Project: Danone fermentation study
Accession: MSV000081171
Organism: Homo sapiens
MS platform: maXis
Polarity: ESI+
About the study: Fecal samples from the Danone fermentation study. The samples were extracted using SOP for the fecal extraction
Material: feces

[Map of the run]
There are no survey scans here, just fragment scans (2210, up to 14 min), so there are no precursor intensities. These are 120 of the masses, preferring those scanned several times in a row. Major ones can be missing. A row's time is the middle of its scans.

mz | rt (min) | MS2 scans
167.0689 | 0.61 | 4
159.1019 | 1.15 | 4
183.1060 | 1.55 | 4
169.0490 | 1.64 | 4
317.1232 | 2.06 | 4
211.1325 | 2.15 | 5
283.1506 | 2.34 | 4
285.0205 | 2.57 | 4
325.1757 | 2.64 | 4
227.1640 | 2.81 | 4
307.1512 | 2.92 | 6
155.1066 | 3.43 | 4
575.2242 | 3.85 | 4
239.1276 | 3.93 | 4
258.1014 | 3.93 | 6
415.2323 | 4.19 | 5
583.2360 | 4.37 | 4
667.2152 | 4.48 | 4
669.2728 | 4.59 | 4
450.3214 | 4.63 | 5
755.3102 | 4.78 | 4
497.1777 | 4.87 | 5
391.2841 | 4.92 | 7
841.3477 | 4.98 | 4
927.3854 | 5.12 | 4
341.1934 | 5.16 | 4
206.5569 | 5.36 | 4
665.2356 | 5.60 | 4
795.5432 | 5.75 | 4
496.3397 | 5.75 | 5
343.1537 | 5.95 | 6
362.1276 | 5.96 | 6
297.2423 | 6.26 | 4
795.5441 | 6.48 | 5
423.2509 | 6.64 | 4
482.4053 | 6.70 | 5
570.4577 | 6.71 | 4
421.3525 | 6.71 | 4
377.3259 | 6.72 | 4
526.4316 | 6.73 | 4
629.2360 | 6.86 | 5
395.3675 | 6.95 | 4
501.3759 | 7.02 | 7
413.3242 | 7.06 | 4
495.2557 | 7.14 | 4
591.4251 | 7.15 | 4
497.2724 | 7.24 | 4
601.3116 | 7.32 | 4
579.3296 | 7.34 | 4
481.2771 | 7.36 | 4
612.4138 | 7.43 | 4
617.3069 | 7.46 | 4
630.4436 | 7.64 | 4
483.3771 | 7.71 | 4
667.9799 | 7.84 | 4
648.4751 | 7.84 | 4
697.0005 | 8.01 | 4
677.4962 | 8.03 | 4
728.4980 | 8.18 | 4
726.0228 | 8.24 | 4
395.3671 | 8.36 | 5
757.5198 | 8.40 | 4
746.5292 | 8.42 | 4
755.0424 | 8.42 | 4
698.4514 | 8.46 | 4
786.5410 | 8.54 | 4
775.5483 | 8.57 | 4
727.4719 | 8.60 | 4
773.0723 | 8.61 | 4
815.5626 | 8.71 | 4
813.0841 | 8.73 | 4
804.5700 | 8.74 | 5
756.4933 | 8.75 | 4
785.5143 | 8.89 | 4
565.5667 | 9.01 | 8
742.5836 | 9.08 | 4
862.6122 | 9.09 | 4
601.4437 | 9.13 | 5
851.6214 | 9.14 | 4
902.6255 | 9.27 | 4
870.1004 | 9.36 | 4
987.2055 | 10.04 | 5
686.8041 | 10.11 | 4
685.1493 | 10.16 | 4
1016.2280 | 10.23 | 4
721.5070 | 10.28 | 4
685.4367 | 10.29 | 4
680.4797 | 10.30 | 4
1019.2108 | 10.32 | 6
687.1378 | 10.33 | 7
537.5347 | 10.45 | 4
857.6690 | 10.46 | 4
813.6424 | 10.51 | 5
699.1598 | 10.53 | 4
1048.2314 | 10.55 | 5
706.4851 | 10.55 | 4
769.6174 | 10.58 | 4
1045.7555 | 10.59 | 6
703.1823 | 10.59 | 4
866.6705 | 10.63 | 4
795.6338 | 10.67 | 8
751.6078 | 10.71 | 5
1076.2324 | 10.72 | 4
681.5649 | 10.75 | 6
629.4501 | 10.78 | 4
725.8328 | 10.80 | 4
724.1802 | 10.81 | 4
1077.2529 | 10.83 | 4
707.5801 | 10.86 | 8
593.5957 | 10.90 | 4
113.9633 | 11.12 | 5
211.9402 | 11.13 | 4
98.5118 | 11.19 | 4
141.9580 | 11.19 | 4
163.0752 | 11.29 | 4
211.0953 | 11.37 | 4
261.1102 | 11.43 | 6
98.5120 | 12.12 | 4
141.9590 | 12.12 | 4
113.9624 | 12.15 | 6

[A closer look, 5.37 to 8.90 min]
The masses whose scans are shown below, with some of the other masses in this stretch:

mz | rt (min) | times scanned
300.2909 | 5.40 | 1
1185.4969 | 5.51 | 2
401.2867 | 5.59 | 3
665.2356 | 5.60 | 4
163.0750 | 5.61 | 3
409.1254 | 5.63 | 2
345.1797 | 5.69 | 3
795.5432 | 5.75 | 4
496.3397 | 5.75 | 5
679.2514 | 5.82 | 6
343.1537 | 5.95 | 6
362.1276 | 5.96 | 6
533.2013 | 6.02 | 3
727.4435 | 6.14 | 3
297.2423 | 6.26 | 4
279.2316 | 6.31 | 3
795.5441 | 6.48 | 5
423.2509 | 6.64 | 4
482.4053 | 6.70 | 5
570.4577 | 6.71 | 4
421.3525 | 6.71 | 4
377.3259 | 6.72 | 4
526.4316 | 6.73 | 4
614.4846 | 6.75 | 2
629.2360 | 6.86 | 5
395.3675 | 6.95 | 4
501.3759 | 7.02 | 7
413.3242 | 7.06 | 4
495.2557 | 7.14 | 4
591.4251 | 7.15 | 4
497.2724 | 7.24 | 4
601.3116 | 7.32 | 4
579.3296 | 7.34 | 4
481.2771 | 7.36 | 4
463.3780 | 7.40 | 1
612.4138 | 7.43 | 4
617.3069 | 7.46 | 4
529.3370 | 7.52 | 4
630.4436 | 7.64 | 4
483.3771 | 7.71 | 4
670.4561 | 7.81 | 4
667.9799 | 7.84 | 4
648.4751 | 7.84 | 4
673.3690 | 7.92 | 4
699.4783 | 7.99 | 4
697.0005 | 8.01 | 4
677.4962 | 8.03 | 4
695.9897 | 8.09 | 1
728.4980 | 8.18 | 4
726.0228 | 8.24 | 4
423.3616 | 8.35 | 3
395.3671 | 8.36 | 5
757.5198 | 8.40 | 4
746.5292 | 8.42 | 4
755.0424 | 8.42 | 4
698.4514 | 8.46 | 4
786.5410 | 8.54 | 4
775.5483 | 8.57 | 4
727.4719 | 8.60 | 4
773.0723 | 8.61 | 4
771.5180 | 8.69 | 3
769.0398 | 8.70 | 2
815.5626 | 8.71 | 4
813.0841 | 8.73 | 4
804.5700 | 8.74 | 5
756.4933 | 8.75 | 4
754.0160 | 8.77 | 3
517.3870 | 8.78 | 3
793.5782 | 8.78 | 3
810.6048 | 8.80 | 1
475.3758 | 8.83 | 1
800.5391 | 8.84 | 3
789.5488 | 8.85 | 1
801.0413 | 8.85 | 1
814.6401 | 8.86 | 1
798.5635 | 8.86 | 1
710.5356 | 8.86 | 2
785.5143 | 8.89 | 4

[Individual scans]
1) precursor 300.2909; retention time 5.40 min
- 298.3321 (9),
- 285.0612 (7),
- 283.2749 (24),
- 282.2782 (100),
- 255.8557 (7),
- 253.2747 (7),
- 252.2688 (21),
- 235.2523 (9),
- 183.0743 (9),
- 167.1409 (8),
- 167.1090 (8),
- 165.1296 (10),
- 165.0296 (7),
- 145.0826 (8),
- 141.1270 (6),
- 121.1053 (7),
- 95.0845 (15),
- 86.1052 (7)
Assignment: The ion is C18H38NO2+. (p = 0.98).
Peak assignments: m/z 95.0845 C7H11+; m/z 141.1270 C9H17O+ (C9H21NO lost); m/z 252.2688 C17H34N+ (CH4O2 lost); m/z 282.2782 C18H36NO+ (H2O lost)

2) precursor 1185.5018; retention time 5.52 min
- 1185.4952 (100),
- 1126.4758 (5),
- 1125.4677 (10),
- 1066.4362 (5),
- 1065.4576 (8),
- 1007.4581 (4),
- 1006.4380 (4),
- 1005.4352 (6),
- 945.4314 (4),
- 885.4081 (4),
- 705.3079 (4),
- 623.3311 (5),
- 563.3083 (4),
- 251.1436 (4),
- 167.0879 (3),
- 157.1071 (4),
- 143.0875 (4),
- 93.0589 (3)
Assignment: Losses from the precursor: C6H12O6 to 1005.4352.

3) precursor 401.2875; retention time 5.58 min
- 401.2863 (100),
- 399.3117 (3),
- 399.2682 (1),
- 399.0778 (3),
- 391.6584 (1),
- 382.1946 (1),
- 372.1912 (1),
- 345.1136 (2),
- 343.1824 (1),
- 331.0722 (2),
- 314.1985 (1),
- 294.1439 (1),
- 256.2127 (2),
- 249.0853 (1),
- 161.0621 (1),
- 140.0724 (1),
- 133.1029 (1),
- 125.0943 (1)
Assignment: Tentative composition C20H42NaO6+. Another ion of the same compound would help confirm this.

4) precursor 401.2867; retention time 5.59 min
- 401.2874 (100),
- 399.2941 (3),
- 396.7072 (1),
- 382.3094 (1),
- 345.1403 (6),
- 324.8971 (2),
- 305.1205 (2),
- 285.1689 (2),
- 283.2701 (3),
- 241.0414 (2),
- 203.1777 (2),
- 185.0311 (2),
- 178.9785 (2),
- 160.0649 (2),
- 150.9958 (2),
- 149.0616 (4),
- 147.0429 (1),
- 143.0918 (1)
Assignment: Tentative composition C20H42NaO6+. Another ion of the same compound would help confirm this.

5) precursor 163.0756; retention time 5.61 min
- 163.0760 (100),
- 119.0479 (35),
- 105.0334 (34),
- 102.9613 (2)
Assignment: Ion C10H11O2+, likely [M+H]+ of C10H10O2; structure open.

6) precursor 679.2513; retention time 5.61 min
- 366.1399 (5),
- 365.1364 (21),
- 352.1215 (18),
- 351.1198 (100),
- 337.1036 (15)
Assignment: Tentative composition C38H40NaO10+. (p = 0.60).
Peak assignments: m/z 337.1036 C18H18NaO5+; m/z 351.1198 C19H20NaO5+

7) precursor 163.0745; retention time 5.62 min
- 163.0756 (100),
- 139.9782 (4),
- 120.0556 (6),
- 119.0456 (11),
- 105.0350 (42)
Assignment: Tentative composition C10H11O2+. A better scan would help confirm this.

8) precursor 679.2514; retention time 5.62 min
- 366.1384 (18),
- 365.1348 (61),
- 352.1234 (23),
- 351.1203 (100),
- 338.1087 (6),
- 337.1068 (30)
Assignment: Tentative composition C38H40NaO10+. (p = 0.60).
Peak assignments: m/z 337.1068 C20H17O5+; m/z 365.1348 C20H22NaO5+

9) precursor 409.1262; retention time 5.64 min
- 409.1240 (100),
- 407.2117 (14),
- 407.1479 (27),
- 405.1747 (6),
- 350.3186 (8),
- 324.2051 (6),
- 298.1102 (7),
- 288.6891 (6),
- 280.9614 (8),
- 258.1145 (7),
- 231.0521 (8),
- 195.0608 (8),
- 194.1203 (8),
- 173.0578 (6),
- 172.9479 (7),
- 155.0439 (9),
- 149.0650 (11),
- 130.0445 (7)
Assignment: Tentative composition C21H22NaO7+. A better scan would help confirm this.

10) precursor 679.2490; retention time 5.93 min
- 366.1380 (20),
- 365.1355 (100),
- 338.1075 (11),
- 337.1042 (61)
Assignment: Best formula C27H42N4O14S as [M+H]+; not identified further.

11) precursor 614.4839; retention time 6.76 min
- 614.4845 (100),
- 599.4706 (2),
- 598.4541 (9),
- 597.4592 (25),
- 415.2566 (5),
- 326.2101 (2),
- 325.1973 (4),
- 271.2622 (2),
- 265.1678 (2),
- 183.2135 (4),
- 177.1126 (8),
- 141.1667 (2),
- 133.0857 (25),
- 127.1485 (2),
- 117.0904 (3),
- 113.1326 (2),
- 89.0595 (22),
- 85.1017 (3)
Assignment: The ion is C31H68NO10+. (p = 0.98). Likely class: Organooxygen compounds.
Peak assignments: m/z 85.1017 C6H13+; m/z 89.0595 C4H9O2+; m/z 113.1326 C8H17+; m/z 117.0904 C6H13O2+; m/z 127.1485 C9H19+; m/z 133.0857 C6H13O3+; m/z 177.1126 C8H17O4+; m/z 271.2622 C17H35O2+; m/z 597.4592 C31H65O10+ (NH3 lost); m/z 598.4541 C30H64NO10+ (CH4 lost); m/z 614.4845 precursor

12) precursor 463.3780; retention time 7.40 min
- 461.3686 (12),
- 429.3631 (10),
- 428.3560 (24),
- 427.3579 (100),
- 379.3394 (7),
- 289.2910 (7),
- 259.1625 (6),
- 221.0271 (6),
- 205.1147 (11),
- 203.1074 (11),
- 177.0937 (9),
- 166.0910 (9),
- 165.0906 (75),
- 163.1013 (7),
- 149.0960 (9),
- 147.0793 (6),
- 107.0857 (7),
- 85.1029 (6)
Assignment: The ion is C29H51O4+. (p = 0.96).
Peak assignments: m/z 107.0857 C8H11+; m/z 147.0793 C10H11O+; m/z 149.0960 C10H13O+; m/z 165.0906 C10H13O2+; m/z 203.1074 C13H15O2+; m/z 427.3579 C29H47O2+ (2 H2O lost)

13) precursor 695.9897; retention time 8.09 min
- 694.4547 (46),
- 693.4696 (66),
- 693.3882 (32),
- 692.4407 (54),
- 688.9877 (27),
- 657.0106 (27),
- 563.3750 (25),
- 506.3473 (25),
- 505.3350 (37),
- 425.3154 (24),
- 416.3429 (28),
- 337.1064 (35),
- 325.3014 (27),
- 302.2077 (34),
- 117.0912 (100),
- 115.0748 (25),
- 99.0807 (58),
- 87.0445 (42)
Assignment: By mass alone: 117.0912 C6H13O2+, 99.0807 C6H11O+, 87.0445 C4H7O2+.

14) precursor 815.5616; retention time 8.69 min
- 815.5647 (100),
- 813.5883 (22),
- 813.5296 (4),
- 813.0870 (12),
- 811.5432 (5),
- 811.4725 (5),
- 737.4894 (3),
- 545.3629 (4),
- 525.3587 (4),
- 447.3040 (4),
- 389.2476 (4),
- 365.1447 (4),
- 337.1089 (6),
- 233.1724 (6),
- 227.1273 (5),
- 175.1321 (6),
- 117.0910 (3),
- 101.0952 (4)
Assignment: By mass alone: 117.0910 C6H13O2+.

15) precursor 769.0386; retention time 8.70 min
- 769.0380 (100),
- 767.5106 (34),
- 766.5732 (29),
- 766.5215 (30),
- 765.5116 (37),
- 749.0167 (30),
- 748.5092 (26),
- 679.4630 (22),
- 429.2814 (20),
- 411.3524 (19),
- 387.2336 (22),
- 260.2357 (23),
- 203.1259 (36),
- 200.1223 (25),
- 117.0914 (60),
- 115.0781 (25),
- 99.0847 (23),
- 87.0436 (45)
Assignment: By mass alone: 117.0914 C6H13O2+, 87.0436 C4H7O2+.

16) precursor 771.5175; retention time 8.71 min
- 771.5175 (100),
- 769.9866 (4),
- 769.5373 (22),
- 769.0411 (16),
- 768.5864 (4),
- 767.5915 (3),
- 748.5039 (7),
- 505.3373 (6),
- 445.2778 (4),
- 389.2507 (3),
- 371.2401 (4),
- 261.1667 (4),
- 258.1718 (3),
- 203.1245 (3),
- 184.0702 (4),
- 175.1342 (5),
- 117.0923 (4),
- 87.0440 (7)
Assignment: Tentative composition C42H76O10P+. This spectrum alone may not be enough to confirm it.

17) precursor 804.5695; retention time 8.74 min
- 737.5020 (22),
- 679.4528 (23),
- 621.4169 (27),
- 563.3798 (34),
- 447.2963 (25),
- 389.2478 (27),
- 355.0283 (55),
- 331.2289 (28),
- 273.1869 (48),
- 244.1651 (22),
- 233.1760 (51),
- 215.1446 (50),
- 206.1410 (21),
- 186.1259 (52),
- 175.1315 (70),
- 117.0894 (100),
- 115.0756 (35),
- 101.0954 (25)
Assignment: By mass alone: 115.0756 C6H11O2+.

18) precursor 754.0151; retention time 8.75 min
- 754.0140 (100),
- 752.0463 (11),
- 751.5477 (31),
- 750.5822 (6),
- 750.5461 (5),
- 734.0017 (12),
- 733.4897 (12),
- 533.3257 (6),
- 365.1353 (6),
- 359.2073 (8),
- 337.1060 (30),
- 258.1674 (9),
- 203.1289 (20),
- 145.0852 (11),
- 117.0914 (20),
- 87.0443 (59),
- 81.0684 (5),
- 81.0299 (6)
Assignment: By mass alone: 117.0914 C6H13O2+, 87.0443 C4H7O2+.

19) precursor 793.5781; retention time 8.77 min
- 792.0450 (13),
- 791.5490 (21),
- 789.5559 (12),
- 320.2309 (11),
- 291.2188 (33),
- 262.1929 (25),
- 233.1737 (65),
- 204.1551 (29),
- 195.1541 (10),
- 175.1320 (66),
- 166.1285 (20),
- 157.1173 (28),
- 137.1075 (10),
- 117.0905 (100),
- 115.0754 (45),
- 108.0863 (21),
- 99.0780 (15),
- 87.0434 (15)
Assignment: By mass alone: 137.1075 C8H13N2+, 115.0754 C6H11O2+, 87.0434 C4H7O2+.

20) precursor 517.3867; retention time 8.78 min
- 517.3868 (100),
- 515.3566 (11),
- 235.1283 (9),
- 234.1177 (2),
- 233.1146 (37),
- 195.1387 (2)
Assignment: Tentative composition C30H54NaO5+. Another ion of the same compound would help confirm this. (p = 0.56).
Peak assignments: m/z 195.1387 C12H19O2+; m/z 233.1146 C12H18NaO3+; m/z 517.3868 precursor

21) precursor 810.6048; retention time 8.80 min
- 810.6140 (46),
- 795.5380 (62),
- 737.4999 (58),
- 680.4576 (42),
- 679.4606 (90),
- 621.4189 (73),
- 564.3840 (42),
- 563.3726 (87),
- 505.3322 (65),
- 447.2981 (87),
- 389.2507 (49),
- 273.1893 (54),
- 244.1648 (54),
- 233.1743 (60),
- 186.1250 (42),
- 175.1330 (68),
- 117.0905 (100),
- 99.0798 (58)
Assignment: Unassigned.

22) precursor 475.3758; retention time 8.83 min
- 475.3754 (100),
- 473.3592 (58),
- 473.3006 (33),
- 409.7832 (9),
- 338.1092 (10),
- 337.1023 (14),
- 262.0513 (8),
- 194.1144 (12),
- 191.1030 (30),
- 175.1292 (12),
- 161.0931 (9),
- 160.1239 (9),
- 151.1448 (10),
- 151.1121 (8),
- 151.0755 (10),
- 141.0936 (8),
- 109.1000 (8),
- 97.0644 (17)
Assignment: By mass alone: 151.1121 C10H15O+.

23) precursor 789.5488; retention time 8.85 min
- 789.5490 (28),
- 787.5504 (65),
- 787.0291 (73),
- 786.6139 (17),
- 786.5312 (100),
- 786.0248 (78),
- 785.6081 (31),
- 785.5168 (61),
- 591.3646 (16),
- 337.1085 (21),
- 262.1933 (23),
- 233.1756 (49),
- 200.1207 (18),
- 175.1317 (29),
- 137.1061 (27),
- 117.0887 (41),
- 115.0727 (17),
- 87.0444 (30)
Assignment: By mass alone: 87.0444 C4H7O2+.

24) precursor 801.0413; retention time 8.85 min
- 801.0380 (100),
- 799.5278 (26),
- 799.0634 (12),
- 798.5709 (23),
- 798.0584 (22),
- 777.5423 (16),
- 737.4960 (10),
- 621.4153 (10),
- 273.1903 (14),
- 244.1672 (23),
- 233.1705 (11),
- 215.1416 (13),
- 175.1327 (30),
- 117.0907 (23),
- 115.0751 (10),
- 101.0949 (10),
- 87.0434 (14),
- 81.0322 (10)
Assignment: By mass alone: 87.0434 C4H7O2+.

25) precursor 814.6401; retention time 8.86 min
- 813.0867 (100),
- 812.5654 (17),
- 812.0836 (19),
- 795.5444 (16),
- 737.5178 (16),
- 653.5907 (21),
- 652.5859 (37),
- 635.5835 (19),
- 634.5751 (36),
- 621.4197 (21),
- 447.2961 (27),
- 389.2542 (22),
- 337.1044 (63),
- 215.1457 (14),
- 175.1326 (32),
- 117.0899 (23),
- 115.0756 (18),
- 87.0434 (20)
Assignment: Tentative composition C46H88NO10+.

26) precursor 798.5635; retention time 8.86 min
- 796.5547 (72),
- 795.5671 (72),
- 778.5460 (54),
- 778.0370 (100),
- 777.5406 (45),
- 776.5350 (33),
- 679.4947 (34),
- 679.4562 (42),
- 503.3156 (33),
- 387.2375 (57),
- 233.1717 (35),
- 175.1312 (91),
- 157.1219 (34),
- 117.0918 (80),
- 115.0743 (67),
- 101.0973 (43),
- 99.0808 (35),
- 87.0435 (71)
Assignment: By mass alone: 117.0918 C6H13O2+, 99.0808 C6H11O+, 87.0435 C4H7O2+.

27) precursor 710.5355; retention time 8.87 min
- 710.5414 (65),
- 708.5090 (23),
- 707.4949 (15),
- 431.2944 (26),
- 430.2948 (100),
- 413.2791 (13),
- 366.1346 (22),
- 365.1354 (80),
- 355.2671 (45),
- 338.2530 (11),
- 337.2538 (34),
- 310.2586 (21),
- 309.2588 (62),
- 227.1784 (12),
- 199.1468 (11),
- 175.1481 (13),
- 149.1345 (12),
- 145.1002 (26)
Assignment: By mass alone: 145.1002 C11H13+.

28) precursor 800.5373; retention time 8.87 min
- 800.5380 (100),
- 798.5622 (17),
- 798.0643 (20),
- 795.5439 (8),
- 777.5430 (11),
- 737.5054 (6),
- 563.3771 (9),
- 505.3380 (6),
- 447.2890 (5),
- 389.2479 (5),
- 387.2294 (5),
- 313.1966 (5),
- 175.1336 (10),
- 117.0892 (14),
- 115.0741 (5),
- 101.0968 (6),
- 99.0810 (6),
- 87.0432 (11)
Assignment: By mass alone: 101.0968 C6H13O+, 99.0810 C6H11O+, 87.0432 C4H7O2+.

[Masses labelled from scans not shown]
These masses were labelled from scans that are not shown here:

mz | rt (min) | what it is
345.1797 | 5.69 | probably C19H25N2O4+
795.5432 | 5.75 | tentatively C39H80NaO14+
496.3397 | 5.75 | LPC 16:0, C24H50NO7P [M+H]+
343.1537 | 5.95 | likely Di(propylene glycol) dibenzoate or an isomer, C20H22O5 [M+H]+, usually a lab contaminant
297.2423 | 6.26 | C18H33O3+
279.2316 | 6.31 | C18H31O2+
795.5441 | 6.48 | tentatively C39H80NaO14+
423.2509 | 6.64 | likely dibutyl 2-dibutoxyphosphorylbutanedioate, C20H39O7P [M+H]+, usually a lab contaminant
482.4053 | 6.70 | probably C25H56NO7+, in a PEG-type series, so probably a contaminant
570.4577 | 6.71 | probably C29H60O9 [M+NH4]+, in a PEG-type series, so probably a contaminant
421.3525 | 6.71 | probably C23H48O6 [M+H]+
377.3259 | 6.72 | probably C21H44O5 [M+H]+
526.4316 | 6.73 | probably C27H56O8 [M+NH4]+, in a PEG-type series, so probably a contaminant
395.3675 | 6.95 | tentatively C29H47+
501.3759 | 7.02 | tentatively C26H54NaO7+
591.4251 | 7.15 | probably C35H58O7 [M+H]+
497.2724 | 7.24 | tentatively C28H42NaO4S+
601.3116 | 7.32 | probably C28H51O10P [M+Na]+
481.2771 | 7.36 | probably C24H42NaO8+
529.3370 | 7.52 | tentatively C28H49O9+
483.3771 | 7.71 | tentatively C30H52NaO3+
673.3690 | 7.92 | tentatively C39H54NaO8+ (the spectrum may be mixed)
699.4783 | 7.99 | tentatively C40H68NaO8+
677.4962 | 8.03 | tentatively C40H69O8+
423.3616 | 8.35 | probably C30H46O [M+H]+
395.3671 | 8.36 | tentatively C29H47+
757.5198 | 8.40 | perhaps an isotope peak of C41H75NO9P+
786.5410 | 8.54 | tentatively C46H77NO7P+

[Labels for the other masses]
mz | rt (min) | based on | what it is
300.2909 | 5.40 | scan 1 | C18H38NO2+
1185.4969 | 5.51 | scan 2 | not assigned
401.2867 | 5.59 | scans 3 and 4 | tentatively C20H42NaO6+
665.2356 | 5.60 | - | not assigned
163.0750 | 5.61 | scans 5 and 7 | probably C10H10O2 [M+H]+
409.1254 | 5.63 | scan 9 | tentatively C21H22NaO7+
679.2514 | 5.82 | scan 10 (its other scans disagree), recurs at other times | probably C27H42N4O14S [M+H]+ (perhaps background, or a peak's tail)
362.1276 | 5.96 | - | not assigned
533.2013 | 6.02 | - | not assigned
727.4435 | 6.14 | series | likely an ethoxylated polymer, in a series 44.026 Da apart in neutral mass
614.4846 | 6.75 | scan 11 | C31H68NO10+, in a PEG-type series, so probably a contaminant
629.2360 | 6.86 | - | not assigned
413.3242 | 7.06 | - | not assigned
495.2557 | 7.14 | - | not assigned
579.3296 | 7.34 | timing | probably [M+H]+ of the molecule that gives 601.3116 (C28H51O10P)
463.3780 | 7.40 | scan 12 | C29H51O4+
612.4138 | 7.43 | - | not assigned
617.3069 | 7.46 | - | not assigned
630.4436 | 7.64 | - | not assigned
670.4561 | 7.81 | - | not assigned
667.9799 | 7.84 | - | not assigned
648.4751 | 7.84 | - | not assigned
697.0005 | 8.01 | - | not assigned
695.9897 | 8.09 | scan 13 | not assigned
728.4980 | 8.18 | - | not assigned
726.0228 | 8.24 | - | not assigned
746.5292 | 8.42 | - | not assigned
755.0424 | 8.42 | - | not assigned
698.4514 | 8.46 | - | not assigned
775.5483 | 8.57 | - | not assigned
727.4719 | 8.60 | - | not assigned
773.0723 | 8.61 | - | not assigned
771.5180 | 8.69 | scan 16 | tentatively C42H76O10P+
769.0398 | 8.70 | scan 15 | not assigned
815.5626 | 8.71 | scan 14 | not assigned
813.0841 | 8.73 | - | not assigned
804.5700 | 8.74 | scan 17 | not assigned
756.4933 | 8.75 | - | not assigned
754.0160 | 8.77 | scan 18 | not assigned
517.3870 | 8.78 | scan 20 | tentatively C30H54NaO5+
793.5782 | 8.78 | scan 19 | not assigned
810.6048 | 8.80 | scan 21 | not assigned
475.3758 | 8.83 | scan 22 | not assigned
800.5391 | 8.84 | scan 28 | not assigned
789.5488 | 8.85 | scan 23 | not assigned
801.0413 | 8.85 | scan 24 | not assigned
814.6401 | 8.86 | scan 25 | tentatively C46H88NO10+
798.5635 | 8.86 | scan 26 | not assigned
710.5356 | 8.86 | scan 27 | not assigned
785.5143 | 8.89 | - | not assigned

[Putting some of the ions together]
- At 7.32 min, 2 masses probably come from one molecule, C28H51O10P: 601.3116 [M+Na]+ and 579.3296 [M+H]+.